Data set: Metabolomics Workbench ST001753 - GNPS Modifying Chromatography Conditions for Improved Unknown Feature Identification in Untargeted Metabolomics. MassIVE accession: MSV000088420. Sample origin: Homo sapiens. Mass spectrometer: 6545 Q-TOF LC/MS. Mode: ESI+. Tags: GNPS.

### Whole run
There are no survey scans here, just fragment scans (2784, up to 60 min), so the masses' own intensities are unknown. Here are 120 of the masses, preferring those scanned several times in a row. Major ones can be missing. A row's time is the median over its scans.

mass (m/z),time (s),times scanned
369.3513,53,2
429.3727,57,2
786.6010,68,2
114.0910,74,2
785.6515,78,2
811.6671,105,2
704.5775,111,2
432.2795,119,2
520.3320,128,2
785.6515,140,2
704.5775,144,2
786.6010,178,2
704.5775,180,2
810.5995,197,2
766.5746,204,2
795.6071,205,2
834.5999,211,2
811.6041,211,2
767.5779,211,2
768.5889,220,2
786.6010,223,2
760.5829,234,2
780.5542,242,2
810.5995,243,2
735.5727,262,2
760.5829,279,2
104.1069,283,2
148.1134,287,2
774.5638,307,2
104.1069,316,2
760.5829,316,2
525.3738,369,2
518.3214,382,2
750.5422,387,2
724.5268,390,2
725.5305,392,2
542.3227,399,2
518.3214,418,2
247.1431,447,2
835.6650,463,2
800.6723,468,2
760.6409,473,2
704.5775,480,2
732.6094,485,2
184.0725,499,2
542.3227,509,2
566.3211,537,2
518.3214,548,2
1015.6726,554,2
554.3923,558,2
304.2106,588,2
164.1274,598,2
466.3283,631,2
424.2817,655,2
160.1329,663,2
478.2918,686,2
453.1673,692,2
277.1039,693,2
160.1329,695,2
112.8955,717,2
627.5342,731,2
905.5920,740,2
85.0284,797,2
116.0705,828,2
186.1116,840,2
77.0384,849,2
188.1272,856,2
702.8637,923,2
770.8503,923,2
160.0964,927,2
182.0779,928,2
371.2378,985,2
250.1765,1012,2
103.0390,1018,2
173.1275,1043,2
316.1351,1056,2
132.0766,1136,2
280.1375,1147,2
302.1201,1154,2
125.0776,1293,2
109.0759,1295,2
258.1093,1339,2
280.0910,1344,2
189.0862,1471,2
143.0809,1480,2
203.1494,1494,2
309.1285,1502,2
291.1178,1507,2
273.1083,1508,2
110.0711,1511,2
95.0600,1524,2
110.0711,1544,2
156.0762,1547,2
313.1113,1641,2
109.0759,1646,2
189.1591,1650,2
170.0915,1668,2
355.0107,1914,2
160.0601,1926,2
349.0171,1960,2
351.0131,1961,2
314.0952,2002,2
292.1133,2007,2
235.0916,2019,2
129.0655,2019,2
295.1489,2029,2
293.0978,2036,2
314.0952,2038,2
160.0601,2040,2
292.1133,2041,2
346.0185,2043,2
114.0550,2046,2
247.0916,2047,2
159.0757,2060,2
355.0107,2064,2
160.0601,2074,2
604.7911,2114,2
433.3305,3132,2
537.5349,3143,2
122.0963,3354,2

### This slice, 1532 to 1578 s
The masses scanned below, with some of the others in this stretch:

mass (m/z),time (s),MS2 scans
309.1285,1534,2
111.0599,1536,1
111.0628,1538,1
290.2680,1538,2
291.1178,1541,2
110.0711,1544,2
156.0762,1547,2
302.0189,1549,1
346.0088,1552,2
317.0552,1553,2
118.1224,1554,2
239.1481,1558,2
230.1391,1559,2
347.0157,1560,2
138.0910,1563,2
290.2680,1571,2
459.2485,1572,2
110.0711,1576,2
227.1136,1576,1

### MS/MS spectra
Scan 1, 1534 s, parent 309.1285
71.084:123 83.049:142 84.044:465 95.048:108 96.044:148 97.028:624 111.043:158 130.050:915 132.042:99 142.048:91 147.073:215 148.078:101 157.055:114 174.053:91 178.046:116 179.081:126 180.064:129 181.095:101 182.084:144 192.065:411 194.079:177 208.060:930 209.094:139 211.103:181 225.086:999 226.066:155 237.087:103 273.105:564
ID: Ion C11H21N2O8+, likely [M+H]+ of C11H20N2O8; structure open. Confidence 0.94.
Candidates for C11H20N2O8 [M+H]+, with the chance of each:
  NC(=O)CCC(NCC(=O)C(O)C(O)C(O)CO)C(=O)O 45%
  NC(=O)CCC(NC(C=O)C(O)C(O)C(O)CO)C(=O)O (in silico) 3%
  not listed 52%
Peaks:
  237.087 = C11H13N2O4+
  225.086 = C10H13N2O4+
  208.060 = C10H10NO4+
  192.065 = C10H10NO3+
  179.081 = C9H11N2O2+
  130.050 = C5H8NO3+
  111.043 = C6H7O2+
  97.028 = C5H5O2+
  96.044 = C5H6NO+
  95.048 = C6H7O+
  84.044 = C4H6NO+
  83.049 = C5H7O+

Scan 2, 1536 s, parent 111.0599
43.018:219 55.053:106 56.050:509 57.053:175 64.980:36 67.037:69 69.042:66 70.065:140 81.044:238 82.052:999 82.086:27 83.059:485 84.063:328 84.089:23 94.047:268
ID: No annotation.

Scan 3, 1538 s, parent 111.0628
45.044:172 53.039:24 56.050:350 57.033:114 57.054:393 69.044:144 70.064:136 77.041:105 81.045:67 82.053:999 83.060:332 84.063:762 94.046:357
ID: Unassigned.

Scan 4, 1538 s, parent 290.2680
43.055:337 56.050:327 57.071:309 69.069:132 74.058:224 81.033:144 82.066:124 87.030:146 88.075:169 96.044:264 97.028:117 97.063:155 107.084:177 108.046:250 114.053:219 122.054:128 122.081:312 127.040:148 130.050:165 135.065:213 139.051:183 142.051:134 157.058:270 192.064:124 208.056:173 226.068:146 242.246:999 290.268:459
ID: Tentative composition C16H36NO3+.

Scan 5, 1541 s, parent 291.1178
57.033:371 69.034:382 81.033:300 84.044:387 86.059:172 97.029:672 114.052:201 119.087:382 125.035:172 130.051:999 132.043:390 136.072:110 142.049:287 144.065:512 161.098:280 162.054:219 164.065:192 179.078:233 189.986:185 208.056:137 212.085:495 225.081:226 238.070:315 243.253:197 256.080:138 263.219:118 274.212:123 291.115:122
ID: Tentative composition C11H19N2O7+. Confidence 0.53.
Peaks:
  291.115 = C11H19N2O7+ precursor
  256.080 = C11H14NO6+ loss of H2O + NH3
  238.070 = C11H12NO5+ loss of 2 H2O + NH3
  162.054 = C9H8NO2+
  144.065 = C6H10NO3+
  142.049 = C6H8NO3+
  125.035 = C5H5N2O2+
  97.029 = C5H5O2+
  86.059 = C4H8NO+
  84.044 = C4H6NO+
  81.033 = C5H5O+
  69.034 = C4H5O+
  57.033 = C3H5O+

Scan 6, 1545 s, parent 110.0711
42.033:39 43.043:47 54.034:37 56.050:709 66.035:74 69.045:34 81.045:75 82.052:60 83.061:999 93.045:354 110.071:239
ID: The ion is C5H8N3+. May be an in-source fragment. Confidence 1.00.
Peaks:
  110.071 = C5H8N3+ precursor
  93.045 = C5H5N2+ loss of NH3
  83.061 = C4H7N2+ loss of HCN
  81.045 = C4H5N2+ loss of CH3N
  56.050 = C3H6N+ loss of C2H2N2

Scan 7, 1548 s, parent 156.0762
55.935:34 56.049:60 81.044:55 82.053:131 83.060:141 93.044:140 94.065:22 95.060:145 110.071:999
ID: Neutral formula C6H9N3O2 ([M+H]+); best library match histidine, SMILES NC(Cc1cnc[nH]1)C(=O)O. Isomers are not excluded.
Peaks:
  110.071 = C5H8N3+ histidine immonium
  95.060 = C5H7N2+ loss of CH3NO2
  93.044 = C5H5N2+ loss of CH5NO2
  83.060 = C4H7N2+ (piece *Cc1cnc[nH]1)
  81.044 = C4H5N2+ (piece *Cc1cnc[nH]1)
  56.049 = C3H6N+

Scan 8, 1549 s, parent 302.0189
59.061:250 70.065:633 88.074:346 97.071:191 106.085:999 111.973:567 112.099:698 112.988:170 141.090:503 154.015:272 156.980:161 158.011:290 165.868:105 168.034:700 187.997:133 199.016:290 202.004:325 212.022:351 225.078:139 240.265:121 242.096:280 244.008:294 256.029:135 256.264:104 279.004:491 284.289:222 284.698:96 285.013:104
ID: Low-mass fragments fit 70.065 C4H8N+, 59.061 C2H7N2+. Often a marker: 70.065 (proline immonium); isomers are possible.

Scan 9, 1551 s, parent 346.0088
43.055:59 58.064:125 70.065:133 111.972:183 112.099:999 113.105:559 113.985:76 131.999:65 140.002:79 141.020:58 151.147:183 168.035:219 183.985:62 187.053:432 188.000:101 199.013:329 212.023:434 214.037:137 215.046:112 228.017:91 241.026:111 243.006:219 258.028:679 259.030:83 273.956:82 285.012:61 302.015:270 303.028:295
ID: Low-mass fragments fit 70.065 C4H8N+, 58.064 C3H8N+, 43.055 C3H7+.

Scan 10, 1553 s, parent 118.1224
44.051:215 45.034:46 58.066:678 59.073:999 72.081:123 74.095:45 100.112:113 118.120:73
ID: Likely N,N-Diethylethanolamine, CCN(CC)CCO (C6H15NO, [M+H]+). Confidence 0.80.
Candidates for C6H15NO [M+H]+, with the chance of each:
  N,N-Diethylethanolamine, CCN(CC)CCO 80%
  not listed 20%
Peaks:
  100.112 = C6H14N+ loss of H2O
  74.095 = C4H12N+ loss of C2H4O
  72.081 = C4H10N+ loss of C2H6O
  58.066 = C3H8N+ loss of C3H8O
  45.034 = C2H5O+ loss of C4H11N

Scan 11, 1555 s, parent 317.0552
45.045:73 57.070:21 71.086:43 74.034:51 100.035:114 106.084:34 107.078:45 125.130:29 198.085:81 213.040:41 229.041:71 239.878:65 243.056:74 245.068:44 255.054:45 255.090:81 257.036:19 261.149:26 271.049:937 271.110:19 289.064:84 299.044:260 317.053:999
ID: Neutral losses: H2O to 299.044, CH2O2 to 271.049.

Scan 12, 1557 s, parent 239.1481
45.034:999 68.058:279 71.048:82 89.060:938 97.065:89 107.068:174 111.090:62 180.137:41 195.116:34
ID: [M+H]+ of C10H22O6; best candidate, uncertain: pentaethylene glycol, OCCOCCOCCOCCOCCO. Confidence 0.51.
Candidates for C10H22O6 [M+H]+, with the chance of each:
  pentaethylene glycol, OCCOCCOCCOCCOCCO 51%
  not listed 49%
Peaks:
  97.065 = C6H9O+
  89.060 = C4H9O2+
  45.034 = C2H5O+

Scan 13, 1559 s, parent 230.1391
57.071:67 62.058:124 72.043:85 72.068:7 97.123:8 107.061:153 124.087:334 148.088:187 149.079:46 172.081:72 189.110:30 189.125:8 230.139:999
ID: Tentative composition C12H16N5+. Confidence 0.62.
Peaks:
  230.139 = C12H16N5+ precursor
  148.088 = C8H10N3+ loss of C4H6N2
  124.087 = C6H10N3+
  107.061 = C6H7N2+

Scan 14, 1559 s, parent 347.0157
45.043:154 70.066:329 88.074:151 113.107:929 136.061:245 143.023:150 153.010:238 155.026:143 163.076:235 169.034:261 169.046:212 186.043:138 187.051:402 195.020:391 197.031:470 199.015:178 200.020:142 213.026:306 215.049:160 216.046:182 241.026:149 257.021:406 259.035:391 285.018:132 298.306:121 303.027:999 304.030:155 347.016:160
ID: Neutral losses: CO2 to 303.027. Low-mass fragments fit 113.107 C6H13N2+.

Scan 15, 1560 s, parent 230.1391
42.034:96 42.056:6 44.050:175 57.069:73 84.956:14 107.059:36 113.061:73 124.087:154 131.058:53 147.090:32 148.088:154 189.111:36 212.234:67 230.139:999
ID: Tentative composition C12H16N5+. The call may need more than this one scan. Confidence 0.84.
Peaks:
  230.139 = C12H16N5+ precursor
  124.087 = C6H10N3+
  57.069 = C4H9+
  44.050 = C2H6N+
  42.034 = C2H4N+

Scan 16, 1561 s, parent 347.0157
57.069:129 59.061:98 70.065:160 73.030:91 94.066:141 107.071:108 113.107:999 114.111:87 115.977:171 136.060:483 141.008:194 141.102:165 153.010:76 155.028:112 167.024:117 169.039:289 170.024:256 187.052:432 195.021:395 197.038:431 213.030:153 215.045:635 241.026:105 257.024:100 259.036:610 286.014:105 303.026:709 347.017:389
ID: Neutral losses: CO2 to 303.026. Low-mass fragments fit 113.107 C6H13N2+, 94.066 C6H8N+, 70.065 C4H8N+. Often a marker: 70.065 (proline immonium); isomers are possible.

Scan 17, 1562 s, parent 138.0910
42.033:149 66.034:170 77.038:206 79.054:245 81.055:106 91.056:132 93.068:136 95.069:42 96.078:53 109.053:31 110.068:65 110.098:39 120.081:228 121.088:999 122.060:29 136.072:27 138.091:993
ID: Ion C8H12NO+, likely [M+H]+ of C8H11NO; structure open. Confidence 0.71.
Candidates, with the chance of each:
  2,4,6-Trimethylpyridine 1-oxide, Cc1cc(C)[n+]([O-])c(C)c1 as [M+H]+ 25%
  1-hydroxy-2,4,5-trimethylpyridin-1-ium, Cc1cc(C)[n+](O)cc1C as [M]+ 13%
  1-hydroxy-2,3,6-trimethylpyridin-1-ium, Cc1ccc(C)[n+](O)c1C as [M]+ 9%
  1-hydroxy-2,3,4-trimethylpyridin-1-ium, Cc1cc[n+](O)c(C)c1C as [M]+ 7%
  2,3,5-trimethyl-1-oxidopyridin-1-ium, Cc1cc(C)c(C)[n+]([O-])c1 as [M+H]+ 4%
  not listed 42%
Peaks:
  138.091 = C8H12NO+ precursor
  121.088 = C8H11N+•
  120.081 = C8H10N+ loss of H2O
  79.054 = C6H7+ loss of C2H5NO
  77.038 = C6H5+ loss of C2H7NO
  66.034 = C4H4N+ loss of C4H8O
  42.033 = C2H4N+ loss of C6H8O

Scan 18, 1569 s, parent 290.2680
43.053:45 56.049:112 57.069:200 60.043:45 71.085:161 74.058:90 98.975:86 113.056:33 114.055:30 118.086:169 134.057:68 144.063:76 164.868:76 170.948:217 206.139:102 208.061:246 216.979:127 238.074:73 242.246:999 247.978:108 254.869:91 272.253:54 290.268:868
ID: Ion C16H36NO3+, likely [M+H]+ of C16H35NO3; structure open. Confidence 0.82.
Peaks:
  290.268 = C16H36NO3+ precursor
  242.246 = C15H32NO+ loss of CH4O2
  118.086 = C5H12NO2+
  71.085 = C5H11+
  60.043 = C2H6NO+
  57.069 = C4H9+
  56.049 = C3H6N+
  43.053 = C3H7+

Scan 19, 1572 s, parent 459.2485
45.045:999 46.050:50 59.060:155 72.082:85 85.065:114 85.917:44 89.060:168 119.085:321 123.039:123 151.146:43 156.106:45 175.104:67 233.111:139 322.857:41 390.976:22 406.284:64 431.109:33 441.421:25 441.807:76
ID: Low-mass fragments fit 119.085 C9H11+, 89.060 C4H9O2+, 72.082 C4H10N+, 59.060 C2H7N2+. Often a marker: 89.060 (polyethylene glycol unit); isomers are possible.

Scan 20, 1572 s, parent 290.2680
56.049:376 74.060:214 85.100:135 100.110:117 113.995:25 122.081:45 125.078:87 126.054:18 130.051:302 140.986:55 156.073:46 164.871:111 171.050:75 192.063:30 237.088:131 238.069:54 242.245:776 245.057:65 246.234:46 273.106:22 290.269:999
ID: The ion is C16H36NO3+. This scan alone may not settle the call.

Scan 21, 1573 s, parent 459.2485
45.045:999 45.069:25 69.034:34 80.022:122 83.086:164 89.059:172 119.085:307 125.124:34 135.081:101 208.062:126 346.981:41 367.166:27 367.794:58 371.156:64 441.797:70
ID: Candidate ion formulas, none certain: C25H35N2O6+, score 0.22. Low-mass fragments fit 135.081 C9H11O+, 119.085 C9H11+, 89.059 C4H9O2+. Often a marker: 89.059 (polyethylene glycol unit); isomers are possible.

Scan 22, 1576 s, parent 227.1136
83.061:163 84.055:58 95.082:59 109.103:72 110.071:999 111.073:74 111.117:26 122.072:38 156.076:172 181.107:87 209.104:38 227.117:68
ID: Likely Carnosine, NCCC(=O)NC(Cc1cnc[nH]1)C(=O)O (C9H14N4O3, [M+H]+). Confidence 0.84.
Candidates for C9H14N4O3 [M+H]+, with the chance of each:
  Carnosine, NCCC(=O)NC(Cc1cnc[nH]1)C(=O)O 84%
  not listed 16%
Peaks:
  181.107 = C8H13N4O+ loss of CH2O2
  156.076 = C6H10N3O2+ (piece *NC(Cc1cnc[nH]1)C(=O)O)
  110.071 = C5H8N3+ histidine immonium
  84.055 = C3H6N3+
  83.061 = C4H7N2+ (piece *Cc1cnc[nH]1)

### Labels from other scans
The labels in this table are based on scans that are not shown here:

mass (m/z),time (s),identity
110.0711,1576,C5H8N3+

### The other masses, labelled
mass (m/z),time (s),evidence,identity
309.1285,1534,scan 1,probably C11H20N2O8 [M+H]+
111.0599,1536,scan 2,not assigned
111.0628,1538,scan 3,not assigned
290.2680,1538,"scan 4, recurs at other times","tentatively C16H36NO3+ (perhaps background, or a peak's tail)"
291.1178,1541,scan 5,tentatively C11H19N2O7+
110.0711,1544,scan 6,C5H8N3+
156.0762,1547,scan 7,"putatively histidine, C6H9N3O2 [M+H]+"
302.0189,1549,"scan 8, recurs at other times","not assigned (perhaps background, or a peak's tail)"
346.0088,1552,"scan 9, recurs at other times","not assigned (perhaps background, or a peak's tail)"
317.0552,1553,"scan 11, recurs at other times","not assigned (perhaps background, or a peak's tail)"
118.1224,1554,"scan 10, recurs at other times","likely N,N-Diethylethanolamine, C6H15NO [M+H]+, usually a lab contaminant (perhaps background, or a peak's tail)"
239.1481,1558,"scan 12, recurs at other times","tentatively pentaethylene glycol, C10H22O6 [M+H]+, usually a lab contaminant (perhaps background, or a peak's tail)"
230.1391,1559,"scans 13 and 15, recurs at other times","tentatively C12H16N5+ (perhaps background, or a peak's tail)"
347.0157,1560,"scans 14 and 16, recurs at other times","not assigned (perhaps background, or a peak's tail)"
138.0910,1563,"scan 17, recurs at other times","probably C8H11NO [M+H]+ (perhaps background, or a peak's tail)"
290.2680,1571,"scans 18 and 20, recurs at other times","probably C16H35NO3 [M+H]+ (perhaps background, or a peak's tail)"
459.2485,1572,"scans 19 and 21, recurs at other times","not assigned (perhaps background, or a peak's tail)"
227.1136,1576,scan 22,"likely Carnosine, C9H14N4O3 [M+H]+"